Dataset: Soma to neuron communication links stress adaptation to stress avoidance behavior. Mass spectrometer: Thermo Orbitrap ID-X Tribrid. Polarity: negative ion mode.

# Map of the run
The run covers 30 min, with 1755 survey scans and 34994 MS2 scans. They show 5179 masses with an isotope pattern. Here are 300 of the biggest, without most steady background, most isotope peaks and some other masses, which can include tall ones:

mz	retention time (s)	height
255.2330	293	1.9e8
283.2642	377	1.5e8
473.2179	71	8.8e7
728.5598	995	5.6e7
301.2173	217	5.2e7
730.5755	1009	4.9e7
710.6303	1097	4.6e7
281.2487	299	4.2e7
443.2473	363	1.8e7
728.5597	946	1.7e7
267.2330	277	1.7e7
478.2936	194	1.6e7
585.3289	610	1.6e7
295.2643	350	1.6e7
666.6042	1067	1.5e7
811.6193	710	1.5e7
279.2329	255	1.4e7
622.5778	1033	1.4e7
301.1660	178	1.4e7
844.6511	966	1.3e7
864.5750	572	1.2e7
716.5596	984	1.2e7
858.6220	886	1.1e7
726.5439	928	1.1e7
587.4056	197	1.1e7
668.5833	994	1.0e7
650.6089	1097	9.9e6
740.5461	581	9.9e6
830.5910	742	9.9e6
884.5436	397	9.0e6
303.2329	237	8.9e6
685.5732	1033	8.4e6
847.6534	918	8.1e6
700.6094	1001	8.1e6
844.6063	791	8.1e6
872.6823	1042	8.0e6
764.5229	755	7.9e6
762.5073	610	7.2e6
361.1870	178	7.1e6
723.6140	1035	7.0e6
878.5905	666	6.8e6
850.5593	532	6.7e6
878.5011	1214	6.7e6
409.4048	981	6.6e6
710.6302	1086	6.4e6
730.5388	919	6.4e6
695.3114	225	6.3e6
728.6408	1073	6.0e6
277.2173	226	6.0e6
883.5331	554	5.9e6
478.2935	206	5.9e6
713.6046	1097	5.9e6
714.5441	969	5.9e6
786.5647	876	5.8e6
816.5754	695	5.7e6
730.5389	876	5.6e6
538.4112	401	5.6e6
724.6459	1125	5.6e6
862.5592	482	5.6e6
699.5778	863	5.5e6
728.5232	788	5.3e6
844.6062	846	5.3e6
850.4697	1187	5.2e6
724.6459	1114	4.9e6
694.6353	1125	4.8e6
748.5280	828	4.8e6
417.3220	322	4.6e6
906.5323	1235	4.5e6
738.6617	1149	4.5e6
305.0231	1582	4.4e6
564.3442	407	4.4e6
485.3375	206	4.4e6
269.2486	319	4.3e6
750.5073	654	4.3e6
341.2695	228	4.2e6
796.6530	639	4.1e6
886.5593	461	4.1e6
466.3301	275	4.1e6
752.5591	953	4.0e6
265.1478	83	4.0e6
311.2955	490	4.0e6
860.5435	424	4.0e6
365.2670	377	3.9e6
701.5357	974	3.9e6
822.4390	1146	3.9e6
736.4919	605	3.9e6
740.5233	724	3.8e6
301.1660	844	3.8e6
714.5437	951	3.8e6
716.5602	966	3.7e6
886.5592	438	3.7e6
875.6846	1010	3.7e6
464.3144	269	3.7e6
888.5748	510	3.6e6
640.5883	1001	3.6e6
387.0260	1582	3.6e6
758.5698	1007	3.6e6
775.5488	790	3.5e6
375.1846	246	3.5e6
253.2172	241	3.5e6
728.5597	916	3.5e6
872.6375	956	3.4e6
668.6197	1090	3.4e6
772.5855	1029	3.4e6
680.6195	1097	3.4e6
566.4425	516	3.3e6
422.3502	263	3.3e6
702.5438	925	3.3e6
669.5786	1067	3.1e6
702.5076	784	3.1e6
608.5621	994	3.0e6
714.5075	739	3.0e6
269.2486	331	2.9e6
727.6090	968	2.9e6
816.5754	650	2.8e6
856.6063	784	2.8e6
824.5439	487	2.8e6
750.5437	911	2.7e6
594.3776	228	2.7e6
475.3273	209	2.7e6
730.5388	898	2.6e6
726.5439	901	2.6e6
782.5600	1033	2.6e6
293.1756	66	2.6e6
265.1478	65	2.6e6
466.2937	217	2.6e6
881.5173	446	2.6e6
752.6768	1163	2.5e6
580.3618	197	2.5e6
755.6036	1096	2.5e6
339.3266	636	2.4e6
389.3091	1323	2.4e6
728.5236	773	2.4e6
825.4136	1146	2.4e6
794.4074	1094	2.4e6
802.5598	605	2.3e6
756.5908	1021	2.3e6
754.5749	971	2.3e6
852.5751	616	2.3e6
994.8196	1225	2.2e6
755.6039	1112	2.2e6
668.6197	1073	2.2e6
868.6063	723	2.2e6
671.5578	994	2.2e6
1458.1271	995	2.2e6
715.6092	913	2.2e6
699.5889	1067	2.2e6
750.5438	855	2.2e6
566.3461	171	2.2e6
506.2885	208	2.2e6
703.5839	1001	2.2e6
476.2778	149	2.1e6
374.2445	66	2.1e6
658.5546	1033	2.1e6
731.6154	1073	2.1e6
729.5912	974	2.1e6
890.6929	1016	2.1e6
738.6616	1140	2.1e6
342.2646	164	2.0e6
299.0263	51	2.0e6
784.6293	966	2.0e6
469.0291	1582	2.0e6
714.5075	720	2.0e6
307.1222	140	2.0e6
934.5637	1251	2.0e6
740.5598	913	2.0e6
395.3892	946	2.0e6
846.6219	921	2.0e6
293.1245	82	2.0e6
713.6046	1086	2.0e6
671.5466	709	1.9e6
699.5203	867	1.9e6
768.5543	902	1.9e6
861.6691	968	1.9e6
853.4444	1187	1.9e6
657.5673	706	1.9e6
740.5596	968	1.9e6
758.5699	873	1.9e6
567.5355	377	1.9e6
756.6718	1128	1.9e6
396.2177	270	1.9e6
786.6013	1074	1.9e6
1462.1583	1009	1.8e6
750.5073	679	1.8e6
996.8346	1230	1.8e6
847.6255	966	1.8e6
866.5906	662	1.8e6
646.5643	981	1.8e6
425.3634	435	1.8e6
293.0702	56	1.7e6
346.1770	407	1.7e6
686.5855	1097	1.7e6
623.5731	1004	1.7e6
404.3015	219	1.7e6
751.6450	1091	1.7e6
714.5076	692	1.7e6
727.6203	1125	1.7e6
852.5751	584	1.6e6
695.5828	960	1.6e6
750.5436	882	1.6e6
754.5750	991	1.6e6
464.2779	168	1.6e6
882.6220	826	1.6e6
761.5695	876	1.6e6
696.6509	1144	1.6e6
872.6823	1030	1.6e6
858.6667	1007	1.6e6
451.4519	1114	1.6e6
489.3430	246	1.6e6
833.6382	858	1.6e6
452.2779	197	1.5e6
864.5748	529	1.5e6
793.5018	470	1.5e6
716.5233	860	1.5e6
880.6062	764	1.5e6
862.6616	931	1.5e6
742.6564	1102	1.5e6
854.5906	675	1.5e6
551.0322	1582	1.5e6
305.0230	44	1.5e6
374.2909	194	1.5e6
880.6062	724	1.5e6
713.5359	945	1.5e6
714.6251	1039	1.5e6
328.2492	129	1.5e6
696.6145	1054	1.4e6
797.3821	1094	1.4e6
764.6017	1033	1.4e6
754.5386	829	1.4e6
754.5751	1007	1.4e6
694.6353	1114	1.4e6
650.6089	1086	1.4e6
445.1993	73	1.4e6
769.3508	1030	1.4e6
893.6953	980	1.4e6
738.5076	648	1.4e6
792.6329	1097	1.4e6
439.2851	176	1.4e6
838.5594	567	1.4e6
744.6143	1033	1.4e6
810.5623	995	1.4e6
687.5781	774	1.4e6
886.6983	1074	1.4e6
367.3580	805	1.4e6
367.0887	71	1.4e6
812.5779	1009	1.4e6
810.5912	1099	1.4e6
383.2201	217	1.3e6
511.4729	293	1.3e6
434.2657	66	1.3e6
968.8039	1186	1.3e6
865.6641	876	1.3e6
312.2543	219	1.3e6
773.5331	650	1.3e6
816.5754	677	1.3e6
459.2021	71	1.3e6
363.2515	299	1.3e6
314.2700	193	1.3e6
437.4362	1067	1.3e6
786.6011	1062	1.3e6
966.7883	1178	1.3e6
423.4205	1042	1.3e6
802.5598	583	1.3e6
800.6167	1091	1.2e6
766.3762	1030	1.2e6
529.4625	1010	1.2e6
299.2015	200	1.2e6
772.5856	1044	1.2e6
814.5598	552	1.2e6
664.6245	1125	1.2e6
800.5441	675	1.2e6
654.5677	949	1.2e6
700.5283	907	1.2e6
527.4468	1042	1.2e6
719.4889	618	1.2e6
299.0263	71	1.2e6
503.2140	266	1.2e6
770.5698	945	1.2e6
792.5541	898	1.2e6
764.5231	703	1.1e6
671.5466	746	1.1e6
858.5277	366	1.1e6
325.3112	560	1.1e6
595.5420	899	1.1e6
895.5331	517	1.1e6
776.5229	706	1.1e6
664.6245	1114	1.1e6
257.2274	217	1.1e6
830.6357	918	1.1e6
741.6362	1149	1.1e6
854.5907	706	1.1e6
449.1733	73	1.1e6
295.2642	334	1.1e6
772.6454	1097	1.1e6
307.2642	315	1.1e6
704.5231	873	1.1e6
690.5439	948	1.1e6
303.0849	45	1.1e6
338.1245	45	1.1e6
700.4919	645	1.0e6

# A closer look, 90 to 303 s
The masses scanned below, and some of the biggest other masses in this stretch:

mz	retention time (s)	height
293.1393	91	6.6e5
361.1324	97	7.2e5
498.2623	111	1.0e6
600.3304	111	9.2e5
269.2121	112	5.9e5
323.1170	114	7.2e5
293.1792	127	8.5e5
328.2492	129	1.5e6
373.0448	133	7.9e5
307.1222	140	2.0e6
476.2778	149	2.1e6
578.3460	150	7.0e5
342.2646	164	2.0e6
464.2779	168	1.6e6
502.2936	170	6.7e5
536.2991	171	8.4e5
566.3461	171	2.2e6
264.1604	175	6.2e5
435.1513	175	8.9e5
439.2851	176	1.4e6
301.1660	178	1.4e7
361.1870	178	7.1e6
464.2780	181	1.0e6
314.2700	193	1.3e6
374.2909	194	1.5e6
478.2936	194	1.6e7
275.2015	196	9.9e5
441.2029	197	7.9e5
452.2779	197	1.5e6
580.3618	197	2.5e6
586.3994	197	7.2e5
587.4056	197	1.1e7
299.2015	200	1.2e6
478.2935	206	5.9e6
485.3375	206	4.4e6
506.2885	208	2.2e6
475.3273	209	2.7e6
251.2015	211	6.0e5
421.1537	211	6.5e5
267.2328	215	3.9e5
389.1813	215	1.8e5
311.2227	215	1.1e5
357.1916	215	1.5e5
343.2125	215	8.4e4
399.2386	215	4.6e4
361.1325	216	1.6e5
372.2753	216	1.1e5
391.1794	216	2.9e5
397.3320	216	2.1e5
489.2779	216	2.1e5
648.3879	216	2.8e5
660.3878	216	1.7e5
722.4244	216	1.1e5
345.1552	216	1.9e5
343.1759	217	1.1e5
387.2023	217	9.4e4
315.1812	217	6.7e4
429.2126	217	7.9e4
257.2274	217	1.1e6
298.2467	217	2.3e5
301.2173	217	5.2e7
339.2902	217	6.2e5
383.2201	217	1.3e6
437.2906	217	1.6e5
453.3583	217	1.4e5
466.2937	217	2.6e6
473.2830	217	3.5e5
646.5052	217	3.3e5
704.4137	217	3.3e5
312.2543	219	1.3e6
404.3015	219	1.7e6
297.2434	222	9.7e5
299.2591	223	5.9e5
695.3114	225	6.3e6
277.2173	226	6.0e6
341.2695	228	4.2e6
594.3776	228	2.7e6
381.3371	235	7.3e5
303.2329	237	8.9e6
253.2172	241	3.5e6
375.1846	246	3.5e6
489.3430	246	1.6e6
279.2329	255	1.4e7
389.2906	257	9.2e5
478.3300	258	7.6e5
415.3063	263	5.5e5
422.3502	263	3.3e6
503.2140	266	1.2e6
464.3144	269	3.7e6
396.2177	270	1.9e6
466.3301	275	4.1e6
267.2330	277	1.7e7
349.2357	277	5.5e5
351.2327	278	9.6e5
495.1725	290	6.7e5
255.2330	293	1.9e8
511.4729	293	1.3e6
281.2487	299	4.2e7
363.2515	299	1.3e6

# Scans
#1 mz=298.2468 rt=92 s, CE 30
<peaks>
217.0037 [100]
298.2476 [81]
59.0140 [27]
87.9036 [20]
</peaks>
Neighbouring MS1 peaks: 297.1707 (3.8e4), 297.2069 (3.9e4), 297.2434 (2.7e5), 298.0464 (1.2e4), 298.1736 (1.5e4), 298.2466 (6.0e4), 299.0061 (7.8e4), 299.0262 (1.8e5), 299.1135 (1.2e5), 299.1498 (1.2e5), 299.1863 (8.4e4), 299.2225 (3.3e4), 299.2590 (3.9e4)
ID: Ion formula C18H33O3-; adduct and structure open. The selected precursor is its M+1 isotope peak. The spectrum may be mixed.

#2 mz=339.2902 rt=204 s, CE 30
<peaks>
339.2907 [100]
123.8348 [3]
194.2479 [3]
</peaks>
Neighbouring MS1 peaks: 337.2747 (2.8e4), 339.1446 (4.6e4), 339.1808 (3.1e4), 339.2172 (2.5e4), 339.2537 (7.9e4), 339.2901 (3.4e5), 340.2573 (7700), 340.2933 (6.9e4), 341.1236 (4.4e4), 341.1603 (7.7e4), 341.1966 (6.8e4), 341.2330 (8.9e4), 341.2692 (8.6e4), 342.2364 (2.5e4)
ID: Ion formula probably C21H39O3-. This scan alone may not settle the call.

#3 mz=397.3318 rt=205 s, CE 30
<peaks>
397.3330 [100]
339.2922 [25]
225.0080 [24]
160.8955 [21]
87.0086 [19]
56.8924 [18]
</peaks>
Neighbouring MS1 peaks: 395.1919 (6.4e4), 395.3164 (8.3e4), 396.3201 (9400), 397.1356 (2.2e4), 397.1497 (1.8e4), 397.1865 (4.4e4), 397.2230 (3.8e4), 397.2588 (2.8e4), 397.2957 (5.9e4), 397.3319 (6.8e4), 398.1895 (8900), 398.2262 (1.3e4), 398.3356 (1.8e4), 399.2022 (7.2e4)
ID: Ion formula probably C24H45O4-. The spectrum may be mixed.

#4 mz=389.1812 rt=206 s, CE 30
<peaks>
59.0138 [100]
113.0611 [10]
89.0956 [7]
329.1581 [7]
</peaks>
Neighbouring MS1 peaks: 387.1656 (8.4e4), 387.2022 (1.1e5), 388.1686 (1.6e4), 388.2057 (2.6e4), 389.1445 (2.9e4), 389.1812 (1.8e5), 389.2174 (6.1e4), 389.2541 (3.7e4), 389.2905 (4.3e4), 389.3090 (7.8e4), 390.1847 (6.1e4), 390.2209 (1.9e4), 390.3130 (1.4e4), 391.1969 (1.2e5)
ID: Assigned product ions: 113.0611 C6H9O2-, 59.0138 C2H3O2-. Ion formula probably C18H29O9-. The spectrum may be mixed.

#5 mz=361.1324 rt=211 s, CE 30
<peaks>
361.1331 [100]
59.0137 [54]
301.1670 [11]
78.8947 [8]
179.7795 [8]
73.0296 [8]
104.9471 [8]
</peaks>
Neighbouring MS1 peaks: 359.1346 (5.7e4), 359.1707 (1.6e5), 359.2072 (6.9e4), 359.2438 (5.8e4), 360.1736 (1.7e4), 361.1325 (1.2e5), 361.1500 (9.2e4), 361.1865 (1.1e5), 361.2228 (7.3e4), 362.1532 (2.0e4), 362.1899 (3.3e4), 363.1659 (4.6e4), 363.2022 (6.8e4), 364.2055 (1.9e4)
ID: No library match. Formula candidates: C16H25O7S- 0.12; C18H22N2O4P- 0.09. The spectrum may be mixed.

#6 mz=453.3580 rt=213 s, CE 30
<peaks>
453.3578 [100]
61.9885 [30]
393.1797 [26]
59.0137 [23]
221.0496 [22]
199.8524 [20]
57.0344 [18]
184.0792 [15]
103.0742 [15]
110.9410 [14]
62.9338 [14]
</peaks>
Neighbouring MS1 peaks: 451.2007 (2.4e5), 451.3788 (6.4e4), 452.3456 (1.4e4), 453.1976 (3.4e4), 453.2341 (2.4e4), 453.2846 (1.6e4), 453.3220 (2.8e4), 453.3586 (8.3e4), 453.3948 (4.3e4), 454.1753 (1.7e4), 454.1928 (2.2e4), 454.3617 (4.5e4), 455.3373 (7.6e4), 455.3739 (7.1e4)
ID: Ion formula probably C27H49O5-. This scan alone may not settle the call. Much of the strong signal is not assigned to this ion. The spectrum may be mixed.

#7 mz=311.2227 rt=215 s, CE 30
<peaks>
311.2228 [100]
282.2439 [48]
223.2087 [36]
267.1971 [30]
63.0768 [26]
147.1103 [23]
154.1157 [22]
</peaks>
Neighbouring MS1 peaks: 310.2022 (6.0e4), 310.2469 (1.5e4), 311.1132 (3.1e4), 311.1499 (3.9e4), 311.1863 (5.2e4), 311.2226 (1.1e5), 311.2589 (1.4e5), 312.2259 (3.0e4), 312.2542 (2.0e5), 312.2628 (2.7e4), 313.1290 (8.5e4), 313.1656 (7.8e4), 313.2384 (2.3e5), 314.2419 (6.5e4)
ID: Ion formula probably C18H31O4-. This scan alone may not settle the call. The spectrum may be mixed.

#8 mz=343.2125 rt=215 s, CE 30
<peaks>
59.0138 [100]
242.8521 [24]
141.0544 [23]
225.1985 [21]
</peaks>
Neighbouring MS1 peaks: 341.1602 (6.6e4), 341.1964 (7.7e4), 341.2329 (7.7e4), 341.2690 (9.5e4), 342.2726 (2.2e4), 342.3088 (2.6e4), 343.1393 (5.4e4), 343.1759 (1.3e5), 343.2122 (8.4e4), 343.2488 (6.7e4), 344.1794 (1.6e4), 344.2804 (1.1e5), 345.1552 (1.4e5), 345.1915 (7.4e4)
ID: Ion formula probably C18H31O6-. The spectrum may be mixed.

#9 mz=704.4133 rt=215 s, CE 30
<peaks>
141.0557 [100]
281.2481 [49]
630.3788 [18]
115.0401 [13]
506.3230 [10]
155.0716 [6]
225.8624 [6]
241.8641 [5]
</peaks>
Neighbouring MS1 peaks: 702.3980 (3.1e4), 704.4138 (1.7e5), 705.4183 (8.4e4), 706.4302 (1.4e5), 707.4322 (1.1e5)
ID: Fragment formulas: 281.2481 C18H33O2-, 141.0557 C7H9O3-. Ion formula probably C35H63NO11P-.

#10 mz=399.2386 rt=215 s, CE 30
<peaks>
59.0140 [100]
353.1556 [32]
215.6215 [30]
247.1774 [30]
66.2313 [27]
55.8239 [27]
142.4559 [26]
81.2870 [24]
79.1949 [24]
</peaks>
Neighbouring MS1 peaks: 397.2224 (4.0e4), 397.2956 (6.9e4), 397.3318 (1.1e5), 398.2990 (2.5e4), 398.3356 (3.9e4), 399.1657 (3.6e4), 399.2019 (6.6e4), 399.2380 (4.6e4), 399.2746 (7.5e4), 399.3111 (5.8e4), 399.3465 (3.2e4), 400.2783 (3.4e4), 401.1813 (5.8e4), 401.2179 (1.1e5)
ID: Ion formula probably C21H35O7-. Much of the strong signal is not assigned to this ion. The spectrum may be mixed.

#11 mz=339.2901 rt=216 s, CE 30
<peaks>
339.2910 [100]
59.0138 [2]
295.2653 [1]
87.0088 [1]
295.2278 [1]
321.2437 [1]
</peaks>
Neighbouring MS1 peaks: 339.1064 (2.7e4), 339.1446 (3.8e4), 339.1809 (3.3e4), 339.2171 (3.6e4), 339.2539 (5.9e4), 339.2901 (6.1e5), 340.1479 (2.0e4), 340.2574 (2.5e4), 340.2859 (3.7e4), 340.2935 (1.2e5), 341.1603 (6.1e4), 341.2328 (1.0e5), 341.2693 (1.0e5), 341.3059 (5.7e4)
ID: Fragment formulas: 295.2653 C19H35O2-, 295.2278 C18H31O3-, 87.0088 C3H3O3-, 59.0138 C2H3O2-. Likely formula C21H40O3 ([M-H]-, ion C21H39O3-).

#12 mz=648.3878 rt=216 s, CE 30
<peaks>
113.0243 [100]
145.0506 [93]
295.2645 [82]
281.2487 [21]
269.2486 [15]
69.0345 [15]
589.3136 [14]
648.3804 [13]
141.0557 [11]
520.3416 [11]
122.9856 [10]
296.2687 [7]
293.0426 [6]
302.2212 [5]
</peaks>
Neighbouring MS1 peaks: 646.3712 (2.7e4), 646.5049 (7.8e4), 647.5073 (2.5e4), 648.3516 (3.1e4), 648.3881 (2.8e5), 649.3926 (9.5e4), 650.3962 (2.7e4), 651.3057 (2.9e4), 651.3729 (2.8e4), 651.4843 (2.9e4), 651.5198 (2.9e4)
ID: Peaks explained: 295.2645 C19H35O2-, 145.0506 C6H9O4-, 113.0243 C5H5O3-. A weak lead: PC 24:2;O2, C32H60NO10P, [M-H]-.

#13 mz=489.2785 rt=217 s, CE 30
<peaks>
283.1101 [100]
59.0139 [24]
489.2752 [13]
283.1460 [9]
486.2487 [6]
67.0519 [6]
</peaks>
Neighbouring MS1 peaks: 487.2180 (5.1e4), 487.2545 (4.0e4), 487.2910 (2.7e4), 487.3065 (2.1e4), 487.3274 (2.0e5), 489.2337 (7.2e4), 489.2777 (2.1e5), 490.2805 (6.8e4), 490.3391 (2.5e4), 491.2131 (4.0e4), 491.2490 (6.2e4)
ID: Likely formula C28H43O5P ([M-H]-, ion C28H42O5P-). This scan alone may not settle the call.

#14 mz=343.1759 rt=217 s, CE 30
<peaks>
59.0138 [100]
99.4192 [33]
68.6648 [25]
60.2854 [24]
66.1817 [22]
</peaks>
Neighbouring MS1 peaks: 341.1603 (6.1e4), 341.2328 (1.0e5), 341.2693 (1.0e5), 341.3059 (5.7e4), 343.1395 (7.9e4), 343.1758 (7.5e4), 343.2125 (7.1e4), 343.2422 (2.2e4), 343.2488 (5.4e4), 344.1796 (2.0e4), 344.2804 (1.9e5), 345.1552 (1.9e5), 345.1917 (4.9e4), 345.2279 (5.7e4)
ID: Ion formula C17H27O7-; adduct and structure open. This scan alone may not settle the call. The spectrum may be mixed.

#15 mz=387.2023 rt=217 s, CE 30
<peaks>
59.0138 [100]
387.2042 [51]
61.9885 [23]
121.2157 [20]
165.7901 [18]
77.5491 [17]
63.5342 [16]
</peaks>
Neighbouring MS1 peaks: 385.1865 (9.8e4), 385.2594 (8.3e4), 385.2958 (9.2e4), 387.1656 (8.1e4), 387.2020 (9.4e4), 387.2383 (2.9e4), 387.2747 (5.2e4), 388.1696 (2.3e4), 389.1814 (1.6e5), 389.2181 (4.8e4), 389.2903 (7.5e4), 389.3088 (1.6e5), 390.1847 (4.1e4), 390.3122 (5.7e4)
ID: Ion formula probably C19H31O8-. This scan alone may not settle the call. The spectrum may be mixed.

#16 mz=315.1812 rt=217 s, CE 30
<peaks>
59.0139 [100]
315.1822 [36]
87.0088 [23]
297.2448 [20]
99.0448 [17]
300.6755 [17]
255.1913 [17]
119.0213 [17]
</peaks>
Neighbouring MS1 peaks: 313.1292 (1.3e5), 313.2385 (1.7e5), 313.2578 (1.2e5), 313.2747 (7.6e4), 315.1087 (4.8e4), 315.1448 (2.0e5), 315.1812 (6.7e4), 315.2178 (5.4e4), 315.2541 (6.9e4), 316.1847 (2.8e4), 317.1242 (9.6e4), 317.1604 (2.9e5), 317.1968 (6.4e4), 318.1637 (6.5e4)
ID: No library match. No confident formula. The spectrum may be mixed.

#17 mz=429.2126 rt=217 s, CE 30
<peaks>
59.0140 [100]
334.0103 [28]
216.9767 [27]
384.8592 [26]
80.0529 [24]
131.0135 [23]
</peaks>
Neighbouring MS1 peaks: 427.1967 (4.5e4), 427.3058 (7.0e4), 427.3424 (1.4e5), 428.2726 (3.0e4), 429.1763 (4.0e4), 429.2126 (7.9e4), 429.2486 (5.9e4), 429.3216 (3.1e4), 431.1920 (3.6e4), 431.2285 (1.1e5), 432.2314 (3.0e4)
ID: Ion formula probably C21H33O9-. This scan alone may not settle the call. The spectrum may be mixed.

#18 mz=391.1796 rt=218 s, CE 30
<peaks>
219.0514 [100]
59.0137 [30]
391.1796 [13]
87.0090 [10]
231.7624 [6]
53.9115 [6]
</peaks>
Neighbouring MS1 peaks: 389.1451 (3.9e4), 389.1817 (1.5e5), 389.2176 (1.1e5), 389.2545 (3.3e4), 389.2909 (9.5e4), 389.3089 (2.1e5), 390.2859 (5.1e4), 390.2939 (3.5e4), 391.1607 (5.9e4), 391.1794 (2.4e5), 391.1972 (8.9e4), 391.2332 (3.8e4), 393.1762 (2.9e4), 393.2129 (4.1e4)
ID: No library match. Formula candidates: C18H31O7S- 0.41.

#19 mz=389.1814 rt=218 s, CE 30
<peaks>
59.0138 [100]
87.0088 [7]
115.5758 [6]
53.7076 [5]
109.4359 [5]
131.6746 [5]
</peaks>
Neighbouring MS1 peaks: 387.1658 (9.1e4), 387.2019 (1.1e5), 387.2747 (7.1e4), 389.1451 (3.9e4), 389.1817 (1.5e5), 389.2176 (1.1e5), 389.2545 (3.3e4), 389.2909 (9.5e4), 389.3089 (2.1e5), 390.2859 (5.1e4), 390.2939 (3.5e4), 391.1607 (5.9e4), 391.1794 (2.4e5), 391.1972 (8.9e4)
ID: Fragment formulas: 87.0088 C3H3O3-, 59.0138 C2H3O2-. Ion formula probably C18H29O9-. The spectrum may be mixed.

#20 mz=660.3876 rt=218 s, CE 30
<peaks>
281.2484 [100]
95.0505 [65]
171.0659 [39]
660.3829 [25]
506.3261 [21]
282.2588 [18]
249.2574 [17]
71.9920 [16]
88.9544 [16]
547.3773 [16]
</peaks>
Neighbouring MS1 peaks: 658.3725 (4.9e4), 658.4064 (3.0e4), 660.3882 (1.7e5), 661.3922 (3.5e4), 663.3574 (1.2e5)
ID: Assigned product ions: 547.3773 C29H56O7P-, 506.3261 C25H49NO7P-, 281.2484 C18H33O2-, 171.0659 C8H11O4-, 95.0505 C6H7O-. Ion formula probably C33H59NO10P-.

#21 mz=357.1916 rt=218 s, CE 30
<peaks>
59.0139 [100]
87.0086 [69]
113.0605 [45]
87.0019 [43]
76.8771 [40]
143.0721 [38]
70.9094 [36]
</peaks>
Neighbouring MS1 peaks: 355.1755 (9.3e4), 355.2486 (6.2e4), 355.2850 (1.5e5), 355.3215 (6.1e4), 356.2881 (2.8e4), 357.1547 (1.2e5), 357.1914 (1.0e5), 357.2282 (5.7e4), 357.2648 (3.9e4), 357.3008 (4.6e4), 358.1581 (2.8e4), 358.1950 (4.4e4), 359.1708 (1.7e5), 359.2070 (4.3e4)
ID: Assigned product ions: 143.0721 C7H11O3-, 113.0605 C6H9O2-, 87.0086 C3H3O3-, 59.0139 C2H3O2-. Ion formula C18H29O7-; adduct and structure open.

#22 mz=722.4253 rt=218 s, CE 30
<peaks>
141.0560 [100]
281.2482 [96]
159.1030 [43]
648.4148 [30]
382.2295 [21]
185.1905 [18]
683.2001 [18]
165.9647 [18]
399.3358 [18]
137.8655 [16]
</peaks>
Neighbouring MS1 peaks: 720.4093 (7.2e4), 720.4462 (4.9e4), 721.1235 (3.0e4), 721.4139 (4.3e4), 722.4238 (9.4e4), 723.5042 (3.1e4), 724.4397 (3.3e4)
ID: Ion formula probably C35H65NO12P-. This ion alone may not settle the call.

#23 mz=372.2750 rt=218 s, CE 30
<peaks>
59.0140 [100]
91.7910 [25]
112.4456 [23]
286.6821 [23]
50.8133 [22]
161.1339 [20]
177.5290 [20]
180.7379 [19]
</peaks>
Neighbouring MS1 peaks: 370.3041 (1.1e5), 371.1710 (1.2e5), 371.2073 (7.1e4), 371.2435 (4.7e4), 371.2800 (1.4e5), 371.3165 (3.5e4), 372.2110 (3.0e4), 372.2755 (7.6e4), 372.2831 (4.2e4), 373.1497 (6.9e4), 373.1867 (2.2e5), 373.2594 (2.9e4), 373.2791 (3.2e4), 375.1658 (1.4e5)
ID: Ion formula probably C20H38NO5-. Much of the strong signal is not assigned to this ion.

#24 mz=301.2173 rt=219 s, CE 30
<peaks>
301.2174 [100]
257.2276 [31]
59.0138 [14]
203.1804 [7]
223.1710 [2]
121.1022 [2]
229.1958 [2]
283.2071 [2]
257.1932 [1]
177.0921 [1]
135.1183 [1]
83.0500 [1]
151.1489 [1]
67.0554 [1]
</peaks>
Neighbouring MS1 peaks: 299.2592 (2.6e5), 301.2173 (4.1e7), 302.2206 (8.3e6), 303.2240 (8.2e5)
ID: Peaks explained: 257.2276 C19H29-, 203.1804 C15H23-, 135.1183 C10H15-, 83.0500 C5H7O-, 59.0138 C2H3O2-. [M-H]- of C20H30O2. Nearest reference: FA 20:5; the fit is partial. Belongs to fatty acid.

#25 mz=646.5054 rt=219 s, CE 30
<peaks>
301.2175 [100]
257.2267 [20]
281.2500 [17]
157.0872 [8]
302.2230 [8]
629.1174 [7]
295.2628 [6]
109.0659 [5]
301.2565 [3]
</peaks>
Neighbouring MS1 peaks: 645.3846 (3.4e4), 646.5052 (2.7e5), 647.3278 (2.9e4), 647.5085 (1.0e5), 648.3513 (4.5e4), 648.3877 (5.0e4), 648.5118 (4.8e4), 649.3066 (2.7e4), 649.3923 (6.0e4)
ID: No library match. No confident formula.

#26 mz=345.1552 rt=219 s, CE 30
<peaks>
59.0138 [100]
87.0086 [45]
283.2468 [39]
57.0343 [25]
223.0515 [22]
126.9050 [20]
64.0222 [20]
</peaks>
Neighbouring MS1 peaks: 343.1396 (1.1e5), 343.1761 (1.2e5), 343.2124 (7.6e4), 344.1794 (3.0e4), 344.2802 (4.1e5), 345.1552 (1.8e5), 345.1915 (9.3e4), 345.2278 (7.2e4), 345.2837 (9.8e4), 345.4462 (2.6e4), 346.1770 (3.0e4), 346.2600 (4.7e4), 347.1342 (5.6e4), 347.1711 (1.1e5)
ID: Peaks explained: 87.0086 C3H3O3-, 59.0138 C2H3O2-, 57.0343 C3H5O-. Ion formula C16H25O8-; adduct and structure open.

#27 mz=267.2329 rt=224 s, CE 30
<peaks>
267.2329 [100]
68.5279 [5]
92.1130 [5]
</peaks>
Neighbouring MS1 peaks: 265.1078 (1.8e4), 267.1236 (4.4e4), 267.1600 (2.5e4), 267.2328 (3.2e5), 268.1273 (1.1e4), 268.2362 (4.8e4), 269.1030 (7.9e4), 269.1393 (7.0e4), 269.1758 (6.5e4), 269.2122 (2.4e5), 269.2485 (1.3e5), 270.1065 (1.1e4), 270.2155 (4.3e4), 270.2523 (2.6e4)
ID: Ion formula C17H31O2-; adduct and structure open. This scan alone may not settle the call.

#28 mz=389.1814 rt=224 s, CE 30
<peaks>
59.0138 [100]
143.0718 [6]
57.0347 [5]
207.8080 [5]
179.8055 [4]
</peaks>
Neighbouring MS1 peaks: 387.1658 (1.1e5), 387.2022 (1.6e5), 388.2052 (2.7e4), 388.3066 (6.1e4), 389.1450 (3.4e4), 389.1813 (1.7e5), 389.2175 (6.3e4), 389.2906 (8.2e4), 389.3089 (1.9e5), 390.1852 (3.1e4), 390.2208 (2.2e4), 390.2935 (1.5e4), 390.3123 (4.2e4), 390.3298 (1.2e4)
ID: Assigned ions: 143.0718 C7H11O3-, 59.0138 C2H3O2-, 57.0347 C3H5O-. Ion formula C18H29O9-; adduct and structure open.

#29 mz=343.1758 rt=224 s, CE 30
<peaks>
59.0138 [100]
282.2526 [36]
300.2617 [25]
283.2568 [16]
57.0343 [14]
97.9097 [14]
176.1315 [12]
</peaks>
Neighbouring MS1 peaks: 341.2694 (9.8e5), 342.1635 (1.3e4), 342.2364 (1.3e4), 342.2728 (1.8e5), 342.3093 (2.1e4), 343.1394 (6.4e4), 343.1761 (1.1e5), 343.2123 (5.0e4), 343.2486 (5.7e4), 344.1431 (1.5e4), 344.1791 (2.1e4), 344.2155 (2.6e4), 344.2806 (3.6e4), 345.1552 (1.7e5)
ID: Ion formula C17H27O7-; adduct and structure open. This scan alone may not settle the call. The spectrum may be mixed.

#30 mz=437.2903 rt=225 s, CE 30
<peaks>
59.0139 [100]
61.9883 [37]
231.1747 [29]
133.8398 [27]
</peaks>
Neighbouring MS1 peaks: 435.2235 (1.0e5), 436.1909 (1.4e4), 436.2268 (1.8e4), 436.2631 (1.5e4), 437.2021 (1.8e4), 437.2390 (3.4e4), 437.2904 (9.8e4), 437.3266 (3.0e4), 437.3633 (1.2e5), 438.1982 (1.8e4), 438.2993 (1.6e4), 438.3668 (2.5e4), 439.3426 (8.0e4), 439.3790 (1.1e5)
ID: Fragments: 231.1747 C16H23O-, 59.0139 C2H3O2-. Ion formula C25H41O6-; adduct and structure open.

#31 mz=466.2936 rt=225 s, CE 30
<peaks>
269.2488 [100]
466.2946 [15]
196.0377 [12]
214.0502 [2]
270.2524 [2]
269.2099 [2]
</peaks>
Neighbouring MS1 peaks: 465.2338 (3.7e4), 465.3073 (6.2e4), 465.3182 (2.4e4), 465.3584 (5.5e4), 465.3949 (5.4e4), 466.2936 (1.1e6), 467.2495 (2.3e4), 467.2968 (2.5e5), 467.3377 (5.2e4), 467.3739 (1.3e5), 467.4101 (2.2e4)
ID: Fragment formulas: 269.2488 C17H33O2-, 196.0377 C5H11NO5P-. [M-H]- of LPE 17:0, C22H46NO7P (rule-based lipid annotation).

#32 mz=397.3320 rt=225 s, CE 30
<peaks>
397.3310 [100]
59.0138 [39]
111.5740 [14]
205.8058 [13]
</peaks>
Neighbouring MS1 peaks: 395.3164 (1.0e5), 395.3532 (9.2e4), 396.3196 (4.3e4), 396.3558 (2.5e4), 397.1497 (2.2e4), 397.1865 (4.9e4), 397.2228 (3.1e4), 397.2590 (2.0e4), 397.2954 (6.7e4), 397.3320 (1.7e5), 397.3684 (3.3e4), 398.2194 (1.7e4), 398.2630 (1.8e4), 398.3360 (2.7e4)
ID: Ion formula C24H45O4-; adduct and structure open. This scan alone may not settle the call. The spectrum may be mixed.

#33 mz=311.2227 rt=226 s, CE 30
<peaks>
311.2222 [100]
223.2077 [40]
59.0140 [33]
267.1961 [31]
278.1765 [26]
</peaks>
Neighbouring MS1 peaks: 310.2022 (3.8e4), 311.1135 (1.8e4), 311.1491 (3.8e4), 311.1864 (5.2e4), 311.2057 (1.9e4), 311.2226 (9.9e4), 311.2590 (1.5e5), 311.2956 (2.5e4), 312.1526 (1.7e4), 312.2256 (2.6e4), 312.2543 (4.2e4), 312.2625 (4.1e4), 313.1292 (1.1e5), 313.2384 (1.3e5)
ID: Peaks explained: 223.2077 C15H27O-, 59.0140 C2H3O2-. Ion formula C18H31O4-; adduct and structure open.

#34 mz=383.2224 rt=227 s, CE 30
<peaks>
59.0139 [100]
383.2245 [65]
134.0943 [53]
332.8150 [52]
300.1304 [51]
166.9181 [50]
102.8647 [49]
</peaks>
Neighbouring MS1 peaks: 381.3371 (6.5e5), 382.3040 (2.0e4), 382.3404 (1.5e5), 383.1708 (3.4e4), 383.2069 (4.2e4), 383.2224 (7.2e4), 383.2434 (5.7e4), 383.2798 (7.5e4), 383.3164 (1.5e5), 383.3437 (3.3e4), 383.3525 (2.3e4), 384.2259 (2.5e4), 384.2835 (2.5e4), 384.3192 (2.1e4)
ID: Elutes with scan 24, and the two masses fit one molecule, C20H30O2, as [M-H]- there and [M-H+CH3COONa]- here. Without that clue: Ion formula probably C24H31O4-. The spectrum may be mixed.

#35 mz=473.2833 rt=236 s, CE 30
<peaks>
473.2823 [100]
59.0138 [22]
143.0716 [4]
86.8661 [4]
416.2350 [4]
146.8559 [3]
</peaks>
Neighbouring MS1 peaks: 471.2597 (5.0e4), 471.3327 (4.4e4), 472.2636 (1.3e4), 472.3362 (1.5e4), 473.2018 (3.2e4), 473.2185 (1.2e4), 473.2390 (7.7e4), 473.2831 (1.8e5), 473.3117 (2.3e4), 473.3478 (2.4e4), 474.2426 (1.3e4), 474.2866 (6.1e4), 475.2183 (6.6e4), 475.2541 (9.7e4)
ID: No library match. No confident formula.

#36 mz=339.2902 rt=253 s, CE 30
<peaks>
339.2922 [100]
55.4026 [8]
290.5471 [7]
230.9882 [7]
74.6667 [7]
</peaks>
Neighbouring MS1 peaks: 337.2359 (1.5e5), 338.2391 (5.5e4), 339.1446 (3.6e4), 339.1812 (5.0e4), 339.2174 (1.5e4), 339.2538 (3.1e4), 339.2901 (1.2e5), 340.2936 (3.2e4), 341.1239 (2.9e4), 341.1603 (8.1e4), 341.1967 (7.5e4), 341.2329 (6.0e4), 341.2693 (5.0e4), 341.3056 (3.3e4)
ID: Ion formula C21H39O3-; adduct and structure open. This scan alone may not settle the call. The spectrum may be mixed.

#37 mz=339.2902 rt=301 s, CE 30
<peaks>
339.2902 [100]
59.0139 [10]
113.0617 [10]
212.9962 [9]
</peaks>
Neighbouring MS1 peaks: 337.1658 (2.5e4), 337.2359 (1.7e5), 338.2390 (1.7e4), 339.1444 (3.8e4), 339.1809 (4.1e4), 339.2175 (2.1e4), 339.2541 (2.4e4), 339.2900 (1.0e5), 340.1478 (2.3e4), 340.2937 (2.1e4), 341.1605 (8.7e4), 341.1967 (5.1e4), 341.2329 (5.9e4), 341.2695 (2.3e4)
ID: Ion formula probably C21H39O3-. This scan alone may not settle the call. The spectrum may be mixed.

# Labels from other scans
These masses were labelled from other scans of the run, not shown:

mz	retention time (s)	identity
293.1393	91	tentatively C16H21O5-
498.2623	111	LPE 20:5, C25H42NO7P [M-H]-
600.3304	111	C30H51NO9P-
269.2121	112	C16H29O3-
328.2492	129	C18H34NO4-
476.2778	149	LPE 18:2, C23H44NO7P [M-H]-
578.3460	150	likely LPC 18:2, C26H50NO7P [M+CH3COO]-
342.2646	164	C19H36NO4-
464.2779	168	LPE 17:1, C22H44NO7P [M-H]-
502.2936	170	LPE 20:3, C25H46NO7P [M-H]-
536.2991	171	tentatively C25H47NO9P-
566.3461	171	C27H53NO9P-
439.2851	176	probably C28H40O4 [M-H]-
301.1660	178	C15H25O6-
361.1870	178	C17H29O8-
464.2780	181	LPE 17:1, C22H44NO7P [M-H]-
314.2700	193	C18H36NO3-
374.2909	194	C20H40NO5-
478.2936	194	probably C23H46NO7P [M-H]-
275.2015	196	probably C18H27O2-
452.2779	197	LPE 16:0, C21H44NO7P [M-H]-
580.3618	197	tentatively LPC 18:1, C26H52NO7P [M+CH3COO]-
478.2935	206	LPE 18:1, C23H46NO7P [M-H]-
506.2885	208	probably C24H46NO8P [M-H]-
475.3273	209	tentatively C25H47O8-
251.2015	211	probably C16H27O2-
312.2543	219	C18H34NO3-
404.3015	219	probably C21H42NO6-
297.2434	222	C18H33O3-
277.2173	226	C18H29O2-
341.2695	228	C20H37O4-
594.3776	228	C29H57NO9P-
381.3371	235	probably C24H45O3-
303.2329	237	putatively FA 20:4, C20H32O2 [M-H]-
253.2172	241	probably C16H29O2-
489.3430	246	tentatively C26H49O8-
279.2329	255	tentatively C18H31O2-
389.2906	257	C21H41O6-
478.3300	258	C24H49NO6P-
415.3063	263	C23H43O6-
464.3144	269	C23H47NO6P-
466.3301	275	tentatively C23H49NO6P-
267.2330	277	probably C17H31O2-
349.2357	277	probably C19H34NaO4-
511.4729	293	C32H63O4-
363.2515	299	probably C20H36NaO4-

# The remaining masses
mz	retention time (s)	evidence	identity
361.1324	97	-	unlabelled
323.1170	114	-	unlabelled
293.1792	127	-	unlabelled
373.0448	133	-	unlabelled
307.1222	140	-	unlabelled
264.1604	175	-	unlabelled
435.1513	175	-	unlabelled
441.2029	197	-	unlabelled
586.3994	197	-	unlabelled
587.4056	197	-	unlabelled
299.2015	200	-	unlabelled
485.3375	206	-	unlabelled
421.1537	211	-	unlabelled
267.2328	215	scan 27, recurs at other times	probably C17H31O2- (perhaps background, or a peak's tail)
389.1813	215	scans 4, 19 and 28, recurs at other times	tentatively C18H29O9- (the spectrum may be mixed) (perhaps background, or a peak's tail)
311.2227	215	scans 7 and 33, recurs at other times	tentatively C18H31O4- (the spectrum may be mixed) (perhaps background, or a peak's tail)
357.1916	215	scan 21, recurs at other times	C18H29O7- (perhaps background, or a peak's tail)
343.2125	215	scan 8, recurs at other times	tentatively C18H31O6- (the spectrum may be mixed) (perhaps background, or a peak's tail)
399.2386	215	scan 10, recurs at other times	tentatively C21H35O7- (the spectrum may be mixed) (perhaps background, or a peak's tail)
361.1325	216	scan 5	unlabelled
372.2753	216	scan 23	tentatively C20H38NO5- (the spectrum may be mixed)
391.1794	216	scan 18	unlabelled
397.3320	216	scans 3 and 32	tentatively C24H45O4- (the spectrum may be mixed)
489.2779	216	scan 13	probably C28H43O5P [M-H]-
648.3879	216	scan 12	tentatively PC 24:2;O2, C32H60NO10P [M-H]-
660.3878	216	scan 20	tentatively C33H59NO10P-
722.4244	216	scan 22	tentatively C35H65NO12P-
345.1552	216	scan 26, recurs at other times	C16H25O8- (perhaps background, or a peak's tail)
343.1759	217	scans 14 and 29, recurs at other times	probably C17H27O7- (the spectrum may be mixed) (perhaps background, or a peak's tail)
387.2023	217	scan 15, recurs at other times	tentatively C19H31O8- (the spectrum may be mixed) (perhaps background, or a peak's tail)
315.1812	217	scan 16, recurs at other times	unlabelled (perhaps background, or a peak's tail)
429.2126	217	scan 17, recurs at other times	tentatively C21H33O9- (the spectrum may be mixed) (perhaps background, or a peak's tail)
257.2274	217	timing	probably an in-source fragment of the molecule that gives 301.2173 (tentatively FA 20:5 or an isomer)
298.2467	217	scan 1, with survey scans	probably an isotope peak of 297.2434
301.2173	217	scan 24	tentatively FA 20:5 or an isomer, C20H30O2 [M-H]-
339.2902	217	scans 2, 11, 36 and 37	probably C21H40O3 [M-H]-
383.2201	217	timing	probably [M-H+CH3COONa]- of the molecule that gives 301.2173 (tentatively FA 20:5 or an isomer)
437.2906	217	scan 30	C25H41O6-
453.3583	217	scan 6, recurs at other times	tentatively C27H49O5- (the spectrum may be mixed) (perhaps background, or a peak's tail)
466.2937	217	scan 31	LPE 17:0, C22H46NO7P [M-H]-
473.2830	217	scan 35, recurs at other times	unlabelled (perhaps background, or a peak's tail)
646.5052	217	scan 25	unlabelled
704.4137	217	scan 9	tentatively C35H63NO11P-
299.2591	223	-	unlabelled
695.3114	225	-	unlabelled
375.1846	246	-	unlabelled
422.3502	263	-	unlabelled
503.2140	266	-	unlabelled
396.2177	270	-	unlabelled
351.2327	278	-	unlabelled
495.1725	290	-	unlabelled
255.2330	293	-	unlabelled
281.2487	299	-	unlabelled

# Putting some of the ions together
- At 217 s, 3 masses probably come from one molecule, tentatively FA 20:5 or an isomer (C20H30O2): 301.2173 [M-H]-, 383.2201 [M-H+CH3COONa]- and 257.2274 fragment.